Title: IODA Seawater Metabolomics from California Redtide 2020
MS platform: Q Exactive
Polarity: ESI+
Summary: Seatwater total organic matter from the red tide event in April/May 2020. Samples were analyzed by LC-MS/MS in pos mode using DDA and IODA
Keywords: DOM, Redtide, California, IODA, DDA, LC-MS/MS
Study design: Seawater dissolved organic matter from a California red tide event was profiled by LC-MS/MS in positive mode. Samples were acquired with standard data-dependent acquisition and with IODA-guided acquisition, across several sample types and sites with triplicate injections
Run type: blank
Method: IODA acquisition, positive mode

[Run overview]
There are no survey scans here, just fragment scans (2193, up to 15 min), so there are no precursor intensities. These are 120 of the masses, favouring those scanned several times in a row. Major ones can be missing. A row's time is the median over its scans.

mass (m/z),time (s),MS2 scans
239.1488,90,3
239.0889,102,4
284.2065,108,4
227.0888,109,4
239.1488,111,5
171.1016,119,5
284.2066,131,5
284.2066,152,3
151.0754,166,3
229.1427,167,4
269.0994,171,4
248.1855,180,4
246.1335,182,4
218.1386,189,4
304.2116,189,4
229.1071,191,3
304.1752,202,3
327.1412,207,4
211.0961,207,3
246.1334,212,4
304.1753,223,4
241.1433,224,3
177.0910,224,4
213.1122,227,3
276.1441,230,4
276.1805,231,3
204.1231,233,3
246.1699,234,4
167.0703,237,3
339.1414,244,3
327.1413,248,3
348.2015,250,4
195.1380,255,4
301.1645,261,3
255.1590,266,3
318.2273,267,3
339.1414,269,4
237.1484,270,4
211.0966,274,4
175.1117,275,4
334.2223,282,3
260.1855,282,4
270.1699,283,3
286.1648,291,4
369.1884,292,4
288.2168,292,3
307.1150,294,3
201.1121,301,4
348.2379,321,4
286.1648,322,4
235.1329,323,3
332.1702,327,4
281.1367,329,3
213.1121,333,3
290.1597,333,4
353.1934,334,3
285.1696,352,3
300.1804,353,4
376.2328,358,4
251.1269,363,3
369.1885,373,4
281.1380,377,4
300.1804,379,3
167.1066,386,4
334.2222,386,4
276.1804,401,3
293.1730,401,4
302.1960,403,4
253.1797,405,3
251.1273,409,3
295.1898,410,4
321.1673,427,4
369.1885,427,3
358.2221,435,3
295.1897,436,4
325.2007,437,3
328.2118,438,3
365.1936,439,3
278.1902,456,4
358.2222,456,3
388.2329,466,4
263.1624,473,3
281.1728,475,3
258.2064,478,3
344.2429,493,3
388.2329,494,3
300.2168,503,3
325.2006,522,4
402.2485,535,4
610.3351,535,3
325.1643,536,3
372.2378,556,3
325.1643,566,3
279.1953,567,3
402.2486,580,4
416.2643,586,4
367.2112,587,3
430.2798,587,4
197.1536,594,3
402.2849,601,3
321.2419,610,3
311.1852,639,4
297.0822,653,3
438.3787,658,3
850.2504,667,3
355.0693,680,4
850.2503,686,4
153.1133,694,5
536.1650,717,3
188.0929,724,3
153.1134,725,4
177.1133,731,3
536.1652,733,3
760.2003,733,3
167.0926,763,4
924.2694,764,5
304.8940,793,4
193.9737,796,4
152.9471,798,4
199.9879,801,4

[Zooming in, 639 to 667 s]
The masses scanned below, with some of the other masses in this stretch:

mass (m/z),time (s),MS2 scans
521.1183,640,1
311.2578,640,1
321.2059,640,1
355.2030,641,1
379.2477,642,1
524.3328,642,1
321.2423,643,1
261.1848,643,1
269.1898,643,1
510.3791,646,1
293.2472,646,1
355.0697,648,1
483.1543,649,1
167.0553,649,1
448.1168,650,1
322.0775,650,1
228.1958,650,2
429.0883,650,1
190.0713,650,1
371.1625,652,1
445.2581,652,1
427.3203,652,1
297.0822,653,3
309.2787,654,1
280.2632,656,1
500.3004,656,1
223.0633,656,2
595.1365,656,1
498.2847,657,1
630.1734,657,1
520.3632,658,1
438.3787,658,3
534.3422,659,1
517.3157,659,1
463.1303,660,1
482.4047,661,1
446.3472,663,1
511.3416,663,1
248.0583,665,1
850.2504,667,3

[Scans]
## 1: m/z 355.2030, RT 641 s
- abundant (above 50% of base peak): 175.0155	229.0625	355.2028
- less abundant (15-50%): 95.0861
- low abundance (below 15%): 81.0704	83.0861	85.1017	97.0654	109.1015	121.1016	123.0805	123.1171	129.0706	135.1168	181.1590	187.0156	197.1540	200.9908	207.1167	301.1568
Ion C19H32O4P+, likely [M+H]+ of C19H31O4P; structure open. Likely class: Organic phosphoric acids and derivatives.
Assigned peaks: 81.0704 = C6H9+; 83.0861 = C6H11+; 85.1017 = C6H13+; 95.0861 = C7H11+; 97.0654 = C6H9O+; 109.1015 = C8H13+; 123.1171 = C9H15+; 129.0706 = C10H9+; 135.1168 = C10H15+; 175.0155 = C6H8O4P+; 181.1590 = C12H21O+; 187.0156 = C7H8O4P+; 207.1167 = C16H15+; 229.0625 = C10H14O4P+; 301.1568 = C15H26O4P+ loss of C4H6; 355.2028 = C19H32O4P+ precursor

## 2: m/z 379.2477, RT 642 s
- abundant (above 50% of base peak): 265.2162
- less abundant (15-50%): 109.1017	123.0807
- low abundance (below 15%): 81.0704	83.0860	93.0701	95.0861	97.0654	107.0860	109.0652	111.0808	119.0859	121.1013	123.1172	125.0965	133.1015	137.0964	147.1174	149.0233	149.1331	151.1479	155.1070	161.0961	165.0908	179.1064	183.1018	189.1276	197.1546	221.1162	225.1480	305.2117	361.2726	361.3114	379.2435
Ion formula C22H35O5+; adduct and structure open.
Assigned peaks: 81.0704 = C6H9+; 83.0860 = C6H11+; 93.0701 = C7H9+; 95.0861 = C7H11+; 97.0654 = C6H9O+; 107.0860 = C8H11+; 109.0652 = C7H9O+; 109.1017 = C8H13+; 111.0808 = C7H11O+; 119.0859 = C9H11+; 123.1172 = C9H15+; 125.0965 = C8H13O+; 133.1015 = C10H13+; 147.1174 = C11H15+; 149.0233 = C8H5O3+; 149.1331 = C11H17+; 151.1479 = C11H19+; 155.1070 = C9H15O2+; 161.0961 = C11H13O+; 165.0908 = C10H13O2+; 179.1064 = C11H15O2+; 183.1018 = C10H15O3+; 189.1276 = C13H17O+; 197.1546 = C12H21O2+; 225.1480 = C13H21O3+; 265.2162 = C17H29O2+; 305.2117 = C19H29O3+ loss of C3H6O2

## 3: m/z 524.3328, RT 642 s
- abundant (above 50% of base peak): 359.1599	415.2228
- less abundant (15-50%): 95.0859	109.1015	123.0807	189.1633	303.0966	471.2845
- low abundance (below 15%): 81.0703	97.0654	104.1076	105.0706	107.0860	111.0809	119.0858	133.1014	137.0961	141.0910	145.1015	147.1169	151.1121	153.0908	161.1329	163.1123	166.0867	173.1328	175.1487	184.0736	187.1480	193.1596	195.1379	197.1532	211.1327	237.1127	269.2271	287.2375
Fragments with one fitting formula: 173.1328 C13H17+, 161.1329 C12H17+, 147.1169 C11H15+, 145.1015 C11H13+, 133.1014 C10H13+, 119.0858 C9H11+, 109.1015 C8H13+, 107.0860 C8H11+, 105.0706 C8H9+, 104.1076 C5H14NO+, 97.0654 C6H9O+, 95.0859 C7H11+, 81.0703 C6H9+.

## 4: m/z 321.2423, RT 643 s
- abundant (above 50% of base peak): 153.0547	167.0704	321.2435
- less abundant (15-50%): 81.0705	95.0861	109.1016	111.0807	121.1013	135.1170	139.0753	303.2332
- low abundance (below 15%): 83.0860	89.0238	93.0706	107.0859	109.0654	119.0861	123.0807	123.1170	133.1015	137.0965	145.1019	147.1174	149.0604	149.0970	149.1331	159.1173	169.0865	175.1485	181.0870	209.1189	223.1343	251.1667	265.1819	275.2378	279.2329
Ion formula C20H33O3+; adduct and structure open.
Assigned peaks: 81.0705 = C6H9+; 83.0860 = C6H11+; 89.0238 = C3H5O3+; 93.0706 = C7H9+; 95.0861 = C7H11+; 107.0859 = C8H11+; 109.0654 = C7H9O+; 109.1016 = C8H13+; 111.0807 = C7H11O+; 119.0861 = C9H11+; 123.1170 = C9H15+; 133.1015 = C10H13+; 135.1170 = C10H15+; 139.0753 = C8H11O2+; 145.1019 = C11H13+; 147.1174 = C11H15+; 149.0604 = C9H9O2+; 149.0970 = C10H13O+; 149.1331 = C11H17+; 153.0547 = C8H9O3+; 159.1173 = C12H15+; 167.0704 = C9H11O3+; 169.0865 = C9H13O3+; 175.1485 = C13H19+; 181.0870 = C10H13O3+; 209.1189 = C12H17O3+; 223.1343 = C13H19O3+ loss of C7H14; 265.1819 = C16H25O3+ loss of C4H8; 275.2378 = C19H31O+ loss of CH2O2; 279.2329 = C18H31O2+ loss of C2H2O; 303.2332 = C20H31O2+ loss of H2O; 321.2435 = C20H33O3+ precursor

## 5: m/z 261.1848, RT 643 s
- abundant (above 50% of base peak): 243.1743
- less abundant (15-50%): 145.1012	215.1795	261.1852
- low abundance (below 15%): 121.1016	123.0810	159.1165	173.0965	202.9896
Ion formula C17H25O2+; adduct and structure open.
Assigned peaks: 145.1012 = C11H13+; 159.1165 = C12H15+; 173.0965 = C12H13O+ loss of C5H12O; 215.1795 = C16H23+ loss of CH2O2; 243.1743 = C17H23O+ loss of H2O; 261.1852 = C17H25O2+ precursor

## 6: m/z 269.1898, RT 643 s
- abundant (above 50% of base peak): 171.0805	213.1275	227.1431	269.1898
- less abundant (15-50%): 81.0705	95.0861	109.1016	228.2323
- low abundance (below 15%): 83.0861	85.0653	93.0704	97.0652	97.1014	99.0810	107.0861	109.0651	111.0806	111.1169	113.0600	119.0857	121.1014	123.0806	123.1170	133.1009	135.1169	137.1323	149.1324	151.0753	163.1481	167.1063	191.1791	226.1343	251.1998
Ion formula C19H25O+; adduct and structure open.
Assigned peaks: 81.0705 = C6H9+; 83.0861 = C6H11+; 85.0653 = C5H9O+; 93.0704 = C7H9+; 95.0861 = C7H11+; 97.0652 = C6H9O+; 97.1014 = C7H13+; 99.0810 = C6H11O+; 107.0861 = C8H11+; 109.0651 = C7H9O+; 109.1016 = C8H13+; 111.0806 = C7H11O+; 111.1169 = C8H15+; 119.0857 = C9H11+; 123.1170 = C9H15+; 133.1009 = C10H13+; 135.1169 = C10H15+; 137.1323 = C10H17+; 149.1324 = C11H17+; 163.1481 = C12H19+; 171.0805 = C12H11O+ loss of C7H14; 213.1275 = C15H17O+ loss of C4H8; 227.1431 = C16H19O+ loss of C3H6; 269.1898 = C19H25O+ precursor
Possible structures for C19H24O [M+H]+ (probability): 10% CC1CCCC2(C)C1=CC(=O)c1cc(C(C)C)ccc12; 90% other

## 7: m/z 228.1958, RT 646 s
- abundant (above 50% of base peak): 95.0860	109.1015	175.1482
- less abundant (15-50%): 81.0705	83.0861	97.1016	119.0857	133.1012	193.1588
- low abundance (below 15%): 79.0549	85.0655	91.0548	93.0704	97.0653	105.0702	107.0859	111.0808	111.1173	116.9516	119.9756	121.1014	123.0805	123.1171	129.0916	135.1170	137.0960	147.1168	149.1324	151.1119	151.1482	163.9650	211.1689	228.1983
Ion formula C13H26NO2+; adduct and structure open. Likely class: Fatty Acyls.
Assigned peaks: 79.0549 = C6H7+; 81.0705 = C6H9+; 83.0861 = C6H11+; 85.0655 = C5H9O+; 91.0548 = C7H7+; 93.0704 = C7H9+; 95.0860 = C7H11+; 97.0653 = C6H9O+; 97.1016 = C7H13+; 105.0702 = C8H9+; 107.0859 = C8H11+; 109.1015 = C8H13+; 111.0808 = C7H11O+; 111.1173 = C8H15+; 119.0857 = C9H11+; 123.1171 = C9H15+; 129.0916 = C7H13O2+ loss of C6H13N; 133.1012 = C10H13+; 135.1170 = C10H15+; 147.1168 = C11H15+; 149.1324 = C11H17+; 151.1119 = C10H15O+; 151.1482 = C11H19+ loss of C2H7NO2; 175.1482 = C13H19+ loss of 2 H2O + NH3; 193.1588 = C13H21O+ loss of H2O + NH3; 211.1689 = C13H23O2+ loss of NH3; 228.1983 = C13H26NO2+ precursor

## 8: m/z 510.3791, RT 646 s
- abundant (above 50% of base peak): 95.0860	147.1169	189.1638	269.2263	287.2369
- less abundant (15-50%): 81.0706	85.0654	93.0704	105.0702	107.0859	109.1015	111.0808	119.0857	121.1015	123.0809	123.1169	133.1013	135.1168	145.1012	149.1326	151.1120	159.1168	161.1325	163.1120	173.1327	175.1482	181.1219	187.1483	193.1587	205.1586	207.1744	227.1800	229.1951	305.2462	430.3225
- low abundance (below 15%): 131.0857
Ion formula C29H52NO6+; adduct and structure open.
Assigned peaks: 81.0706 = C6H9+; 85.0654 = C5H9O+; 93.0704 = C7H9+; 95.0860 = C7H11+; 105.0702 = C8H9+; 107.0859 = C8H11+; 109.1015 = C8H13+; 111.0808 = C7H11O+; 119.0857 = C9H11+; 123.1169 = C9H15+; 131.0857 = C10H11+; 133.1013 = C10H13+; 135.1168 = C10H15+; 145.1012 = C11H13+; 147.1169 = C11H15+; 149.1326 = C11H17+; 151.1120 = C10H15O+; 159.1168 = C12H15+; 161.1325 = C12H17+; 163.1120 = C11H15O+; 173.1327 = C13H17+; 175.1482 = C13H19+; 181.1219 = C11H17O2+; 187.1483 = C14H19+; 189.1638 = C14H21+; 193.1587 = C13H21O+; 205.1586 = C14H21O+; 207.1744 = C14H23O+; 227.1800 = C17H23+; 229.1951 = C17H25+; 269.2263 = C20H29+; 287.2369 = C20H31O+

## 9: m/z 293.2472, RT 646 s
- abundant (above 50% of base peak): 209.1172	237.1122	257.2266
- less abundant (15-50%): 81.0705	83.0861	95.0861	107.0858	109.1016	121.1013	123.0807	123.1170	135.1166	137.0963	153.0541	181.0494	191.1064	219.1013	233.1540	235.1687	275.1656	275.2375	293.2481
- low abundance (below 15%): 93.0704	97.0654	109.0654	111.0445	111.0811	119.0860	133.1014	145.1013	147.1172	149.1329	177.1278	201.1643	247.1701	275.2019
Ion formula C19H33O2+; adduct and structure open.
Assigned peaks: 81.0705 = C6H9+; 83.0861 = C6H11+; 93.0704 = C7H9+; 95.0861 = C7H11+; 97.0654 = C6H9O+; 107.0858 = C8H11+; 109.0654 = C7H9O+; 109.1016 = C8H13+; 111.0445 = C6H7O2+; 111.0811 = C7H11O+; 119.0860 = C9H11+; 123.1170 = C9H15+; 133.1014 = C10H13+; 135.1166 = C10H15+; 145.1013 = C11H13+; 147.1172 = C11H15+; 149.1329 = C11H17+; 177.1278 = C12H17O+; 235.1687 = C15H23O2+ loss of C4H10; 257.2266 = C19H29+ loss of 2 H2O; 275.2375 = C19H31O+ loss of H2O; 293.2481 = C19H33O2+ precursor

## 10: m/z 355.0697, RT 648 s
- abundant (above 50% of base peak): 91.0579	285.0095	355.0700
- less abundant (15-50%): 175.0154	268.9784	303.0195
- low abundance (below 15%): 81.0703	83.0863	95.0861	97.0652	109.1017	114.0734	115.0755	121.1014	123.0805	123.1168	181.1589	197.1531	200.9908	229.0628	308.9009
Fragments with one fitting formula: 123.1168 C9H15+, 109.1017 C8H13+, 95.0861 C7H11+, 83.0863 C6H11+.

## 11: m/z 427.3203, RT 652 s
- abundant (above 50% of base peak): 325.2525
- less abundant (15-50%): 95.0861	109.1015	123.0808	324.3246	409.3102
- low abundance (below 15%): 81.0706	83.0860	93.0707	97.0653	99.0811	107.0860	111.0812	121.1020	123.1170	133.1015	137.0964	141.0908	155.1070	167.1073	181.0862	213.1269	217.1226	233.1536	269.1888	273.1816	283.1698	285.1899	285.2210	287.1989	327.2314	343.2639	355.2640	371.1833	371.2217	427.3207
Ion formula C28H43O3+; adduct and structure open.
Assigned peaks: 81.0706 = C6H9+; 83.0860 = C6H11+; 93.0707 = C7H9+; 95.0861 = C7H11+; 97.0653 = C6H9O+; 99.0811 = C6H11O+; 107.0860 = C8H11+; 109.1015 = C8H13+; 111.0812 = C7H11O+; 123.1170 = C9H15+; 133.1015 = C10H13+; 141.0908 = C8H13O2+; 155.1070 = C9H15O2+; 167.1073 = C10H15O2+; 181.0862 = C10H13O3+; 213.1269 = C15H17O+; 217.1226 = C14H17O2+; 233.1536 = C15H21O2+; 283.1698 = C19H23O2+; 285.2210 = C20H29O+; 325.2525 = C23H33O+; 327.2314 = C22H31O2+; 343.2639 = C23H35O2+ loss of C5H8O; 355.2640 = C24H35O2+ loss of C4H8O; 409.3102 = C28H41O2+ loss of H2O; 427.3207 = C28H43O3+ precursor

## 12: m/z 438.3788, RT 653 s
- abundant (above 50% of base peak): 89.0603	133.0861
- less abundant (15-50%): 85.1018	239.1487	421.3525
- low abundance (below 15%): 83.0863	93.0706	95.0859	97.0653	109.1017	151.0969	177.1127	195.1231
Ion C23H52NO6+, likely [M+NH4]+ of C23H48O6; structure open.
Assigned peaks: 83.0863 = C6H11+; 85.1018 = C6H13+; 93.0706 = C7H9+; 95.0859 = C7H11+; 97.0653 = C6H9O+; 109.1017 = C8H13+; 151.0969 = C6H15O4+; 195.1231 = C8H19O5+; 239.1487 = C10H23O6+; 421.3525 = C23H49O6+ loss of NH3

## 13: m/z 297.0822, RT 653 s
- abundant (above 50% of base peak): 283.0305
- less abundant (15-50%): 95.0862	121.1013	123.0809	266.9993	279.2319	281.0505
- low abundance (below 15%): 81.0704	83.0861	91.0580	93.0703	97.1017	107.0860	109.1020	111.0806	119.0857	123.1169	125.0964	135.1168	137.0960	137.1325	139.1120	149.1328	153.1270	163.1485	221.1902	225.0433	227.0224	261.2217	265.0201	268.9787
Likely metal adduct ion.

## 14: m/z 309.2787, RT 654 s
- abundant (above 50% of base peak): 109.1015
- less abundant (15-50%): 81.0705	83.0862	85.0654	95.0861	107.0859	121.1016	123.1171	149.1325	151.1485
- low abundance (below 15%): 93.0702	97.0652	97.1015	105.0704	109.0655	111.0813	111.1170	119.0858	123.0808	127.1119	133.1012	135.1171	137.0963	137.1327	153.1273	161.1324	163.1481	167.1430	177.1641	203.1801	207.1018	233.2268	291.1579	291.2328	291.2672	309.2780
Ion C20H37O2+, likely [M+H]+ of C20H36O2; structure open.
Assigned peaks: 81.0705 = C6H9+; 83.0862 = C6H11+; 85.0654 = C5H9O+; 93.0702 = C7H9+; 95.0861 = C7H11+; 97.0652 = C6H9O+; 97.1015 = C7H13+; 105.0704 = C8H9+; 107.0859 = C8H11+; 109.0655 = C7H9O+; 109.1015 = C8H13+; 111.0813 = C7H11O+; 111.1170 = C8H15+; 119.0858 = C9H11+; 123.1171 = C9H15+; 127.1119 = C8H15O+; 133.1012 = C10H13+; 135.1171 = C10H15+; 137.1327 = C10H17+; 149.1325 = C11H17+; 151.1485 = C11H19+; 153.1273 = C10H17O+; 161.1324 = C12H17+; 163.1481 = C12H19+; 167.1430 = C11H19O+; 177.1641 = C13H21+; 233.2268 = C17H29+ loss of C3H8O2; 309.2780 = C20H37O2+ precursor

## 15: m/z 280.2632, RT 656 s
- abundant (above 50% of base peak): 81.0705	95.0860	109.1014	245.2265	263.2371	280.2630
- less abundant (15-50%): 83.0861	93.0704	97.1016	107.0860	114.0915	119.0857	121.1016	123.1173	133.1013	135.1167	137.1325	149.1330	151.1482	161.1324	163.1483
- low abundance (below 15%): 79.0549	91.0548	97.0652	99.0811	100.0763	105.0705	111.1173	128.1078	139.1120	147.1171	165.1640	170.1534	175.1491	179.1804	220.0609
Ion formula C18H34NO+; adduct and structure open.
Assigned peaks: 79.0549 = C6H7+; 81.0705 = C6H9+; 83.0861 = C6H11+; 91.0548 = C7H7+; 93.0704 = C7H9+; 95.0860 = C7H11+; 97.0652 = C6H9O+; 97.1016 = C7H13+; 99.0811 = C6H11O+; 100.0763 = C5H10NO+; 105.0705 = C8H9+; 107.0860 = C8H11+; 109.1014 = C8H13+; 111.1173 = C8H15+; 114.0915 = C6H12NO+; 119.0857 = C9H11+; 123.1173 = C9H15+; 128.1078 = C7H14NO+; 133.1013 = C10H13+; 135.1167 = C10H15+; 137.1325 = C10H17+; 139.1120 = C9H15O+; 147.1171 = C11H15+; 149.1330 = C11H17+; 151.1482 = C11H19+; 163.1483 = C12H19+; 165.1640 = C12H21+; 170.1534 = C10H20NO+; 179.1804 = C13H23+; 245.2265 = C18H29+ loss of H2O + NH3; 263.2371 = C18H31O+ loss of NH3; 280.2630 = C18H34NO+ precursor

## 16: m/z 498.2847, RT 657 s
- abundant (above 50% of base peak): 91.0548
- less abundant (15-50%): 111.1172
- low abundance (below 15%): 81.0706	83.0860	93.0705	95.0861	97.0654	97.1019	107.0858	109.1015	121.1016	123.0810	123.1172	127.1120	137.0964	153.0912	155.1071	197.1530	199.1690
Ion C29H40NO6+, likely [M+NH4]+ of C29H36O6; structure open.
Assigned peaks: 81.0706 = C6H9+; 83.0860 = C6H11+; 91.0548 = C7H7+; 93.0705 = C7H9+; 95.0861 = C7H11+; 97.0654 = C6H9O+; 97.1019 = C7H13+; 107.0858 = C8H11+; 109.1015 = C8H13+; 111.1172 = C8H15+; 123.1172 = C9H15+; 127.1120 = C8H15O+; 153.0912 = C9H13O2+; 155.1071 = C9H15O2+; 197.1530 = C12H21O2+; 199.1690 = C12H23O2+

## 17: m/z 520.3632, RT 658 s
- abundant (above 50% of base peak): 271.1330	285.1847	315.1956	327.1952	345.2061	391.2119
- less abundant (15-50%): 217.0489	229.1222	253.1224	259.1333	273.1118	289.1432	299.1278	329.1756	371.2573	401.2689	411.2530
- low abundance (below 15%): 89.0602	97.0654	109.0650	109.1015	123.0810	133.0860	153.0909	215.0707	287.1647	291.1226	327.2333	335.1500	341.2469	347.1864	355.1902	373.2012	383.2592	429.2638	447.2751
Ion C30H50NO6+, likely [M+NH4]+ of C30H46O6; structure open.
Assigned peaks: 97.0654 = C6H9O+; 109.0650 = C7H9O+; 109.1015 = C8H13+; 153.0909 = C9H13O2+; 215.0707 = C13H11O3+; 217.0489 = C12H9O4+; 229.1222 = C15H17O2+; 253.1224 = C17H17O2+; 259.1333 = C16H19O3+; 271.1330 = C17H19O3+; 273.1118 = C16H17O4+; 285.1847 = C19H25O2+; 287.1647 = C18H23O3+; 289.1432 = C17H21O4+; 291.1226 = C16H19O5+; 315.1956 = C20H27O3+; 327.2333 = C22H31O2+; 335.1500 = C18H23O6+; 341.2469 = C23H33O2+; 345.2061 = C21H29O4+; 347.1864 = C20H27O5+; 371.2573 = C24H35O3+; 391.2119 = C22H31O6+; 401.2689 = C25H37O4+; 447.2751 = C26H39O6+ loss of C4H11N

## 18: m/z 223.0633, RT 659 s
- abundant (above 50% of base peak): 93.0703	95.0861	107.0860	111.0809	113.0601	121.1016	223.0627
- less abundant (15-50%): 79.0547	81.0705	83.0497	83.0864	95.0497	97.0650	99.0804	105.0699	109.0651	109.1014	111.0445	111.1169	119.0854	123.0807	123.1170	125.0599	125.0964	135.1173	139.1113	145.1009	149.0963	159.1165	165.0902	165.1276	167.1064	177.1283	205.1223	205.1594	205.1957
Fragments with one fitting formula: 119.0854 C9H11+, 107.0860 C8H11+, 105.0699 C8H9+, 95.0861 C7H11+, 93.0703 C7H9+, 83.0864 C6H11+, 83.0497 C5H7O+, 81.0705 C6H9+, 79.0547 C6H7+.

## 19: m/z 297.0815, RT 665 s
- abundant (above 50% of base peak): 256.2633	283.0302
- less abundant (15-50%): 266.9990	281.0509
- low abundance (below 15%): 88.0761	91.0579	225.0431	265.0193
Likely metal adduct ion.

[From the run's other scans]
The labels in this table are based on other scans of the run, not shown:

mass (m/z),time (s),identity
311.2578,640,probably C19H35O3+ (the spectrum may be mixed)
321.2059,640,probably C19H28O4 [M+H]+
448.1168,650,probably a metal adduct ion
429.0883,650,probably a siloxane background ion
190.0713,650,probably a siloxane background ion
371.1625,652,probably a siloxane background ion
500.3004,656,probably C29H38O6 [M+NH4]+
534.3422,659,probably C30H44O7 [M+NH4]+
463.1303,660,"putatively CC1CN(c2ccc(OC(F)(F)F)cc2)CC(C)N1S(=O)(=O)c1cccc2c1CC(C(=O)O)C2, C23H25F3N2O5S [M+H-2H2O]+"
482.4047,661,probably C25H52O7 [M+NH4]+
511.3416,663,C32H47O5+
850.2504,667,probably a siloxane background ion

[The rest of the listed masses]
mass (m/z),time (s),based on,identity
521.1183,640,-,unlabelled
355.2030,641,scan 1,probably C19H31O4P [M+H]+
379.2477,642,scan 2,C22H35O5+
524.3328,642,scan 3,unlabelled
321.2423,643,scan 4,C20H33O3+
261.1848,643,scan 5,C17H25O2+
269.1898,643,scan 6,C19H25O+
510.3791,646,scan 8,C29H52NO6+
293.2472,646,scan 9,C19H33O2+
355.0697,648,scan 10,unlabelled
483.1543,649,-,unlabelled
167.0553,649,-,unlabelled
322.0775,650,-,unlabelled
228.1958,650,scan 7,C13H26NO2+
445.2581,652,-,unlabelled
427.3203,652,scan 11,C28H43O3+
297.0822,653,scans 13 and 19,probably a metal adduct ion
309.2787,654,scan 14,probably C20H36O2 [M+H]+
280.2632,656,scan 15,C18H34NO+
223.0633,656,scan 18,unlabelled
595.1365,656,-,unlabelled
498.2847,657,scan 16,probably C29H36O6 [M+NH4]+
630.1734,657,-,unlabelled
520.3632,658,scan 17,probably C30H46O6 [M+NH4]+
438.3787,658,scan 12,probably C23H48O6 [M+NH4]+
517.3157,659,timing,probably [M+H]+ of the molecule that gives 534.3422 (C30H44O7)
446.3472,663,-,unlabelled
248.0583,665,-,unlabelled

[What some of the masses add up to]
- At 659 s, 2 masses probably come from one molecule, C30H44O7: 534.3422 [M+NH4]+ and 517.3157 [M+H]+.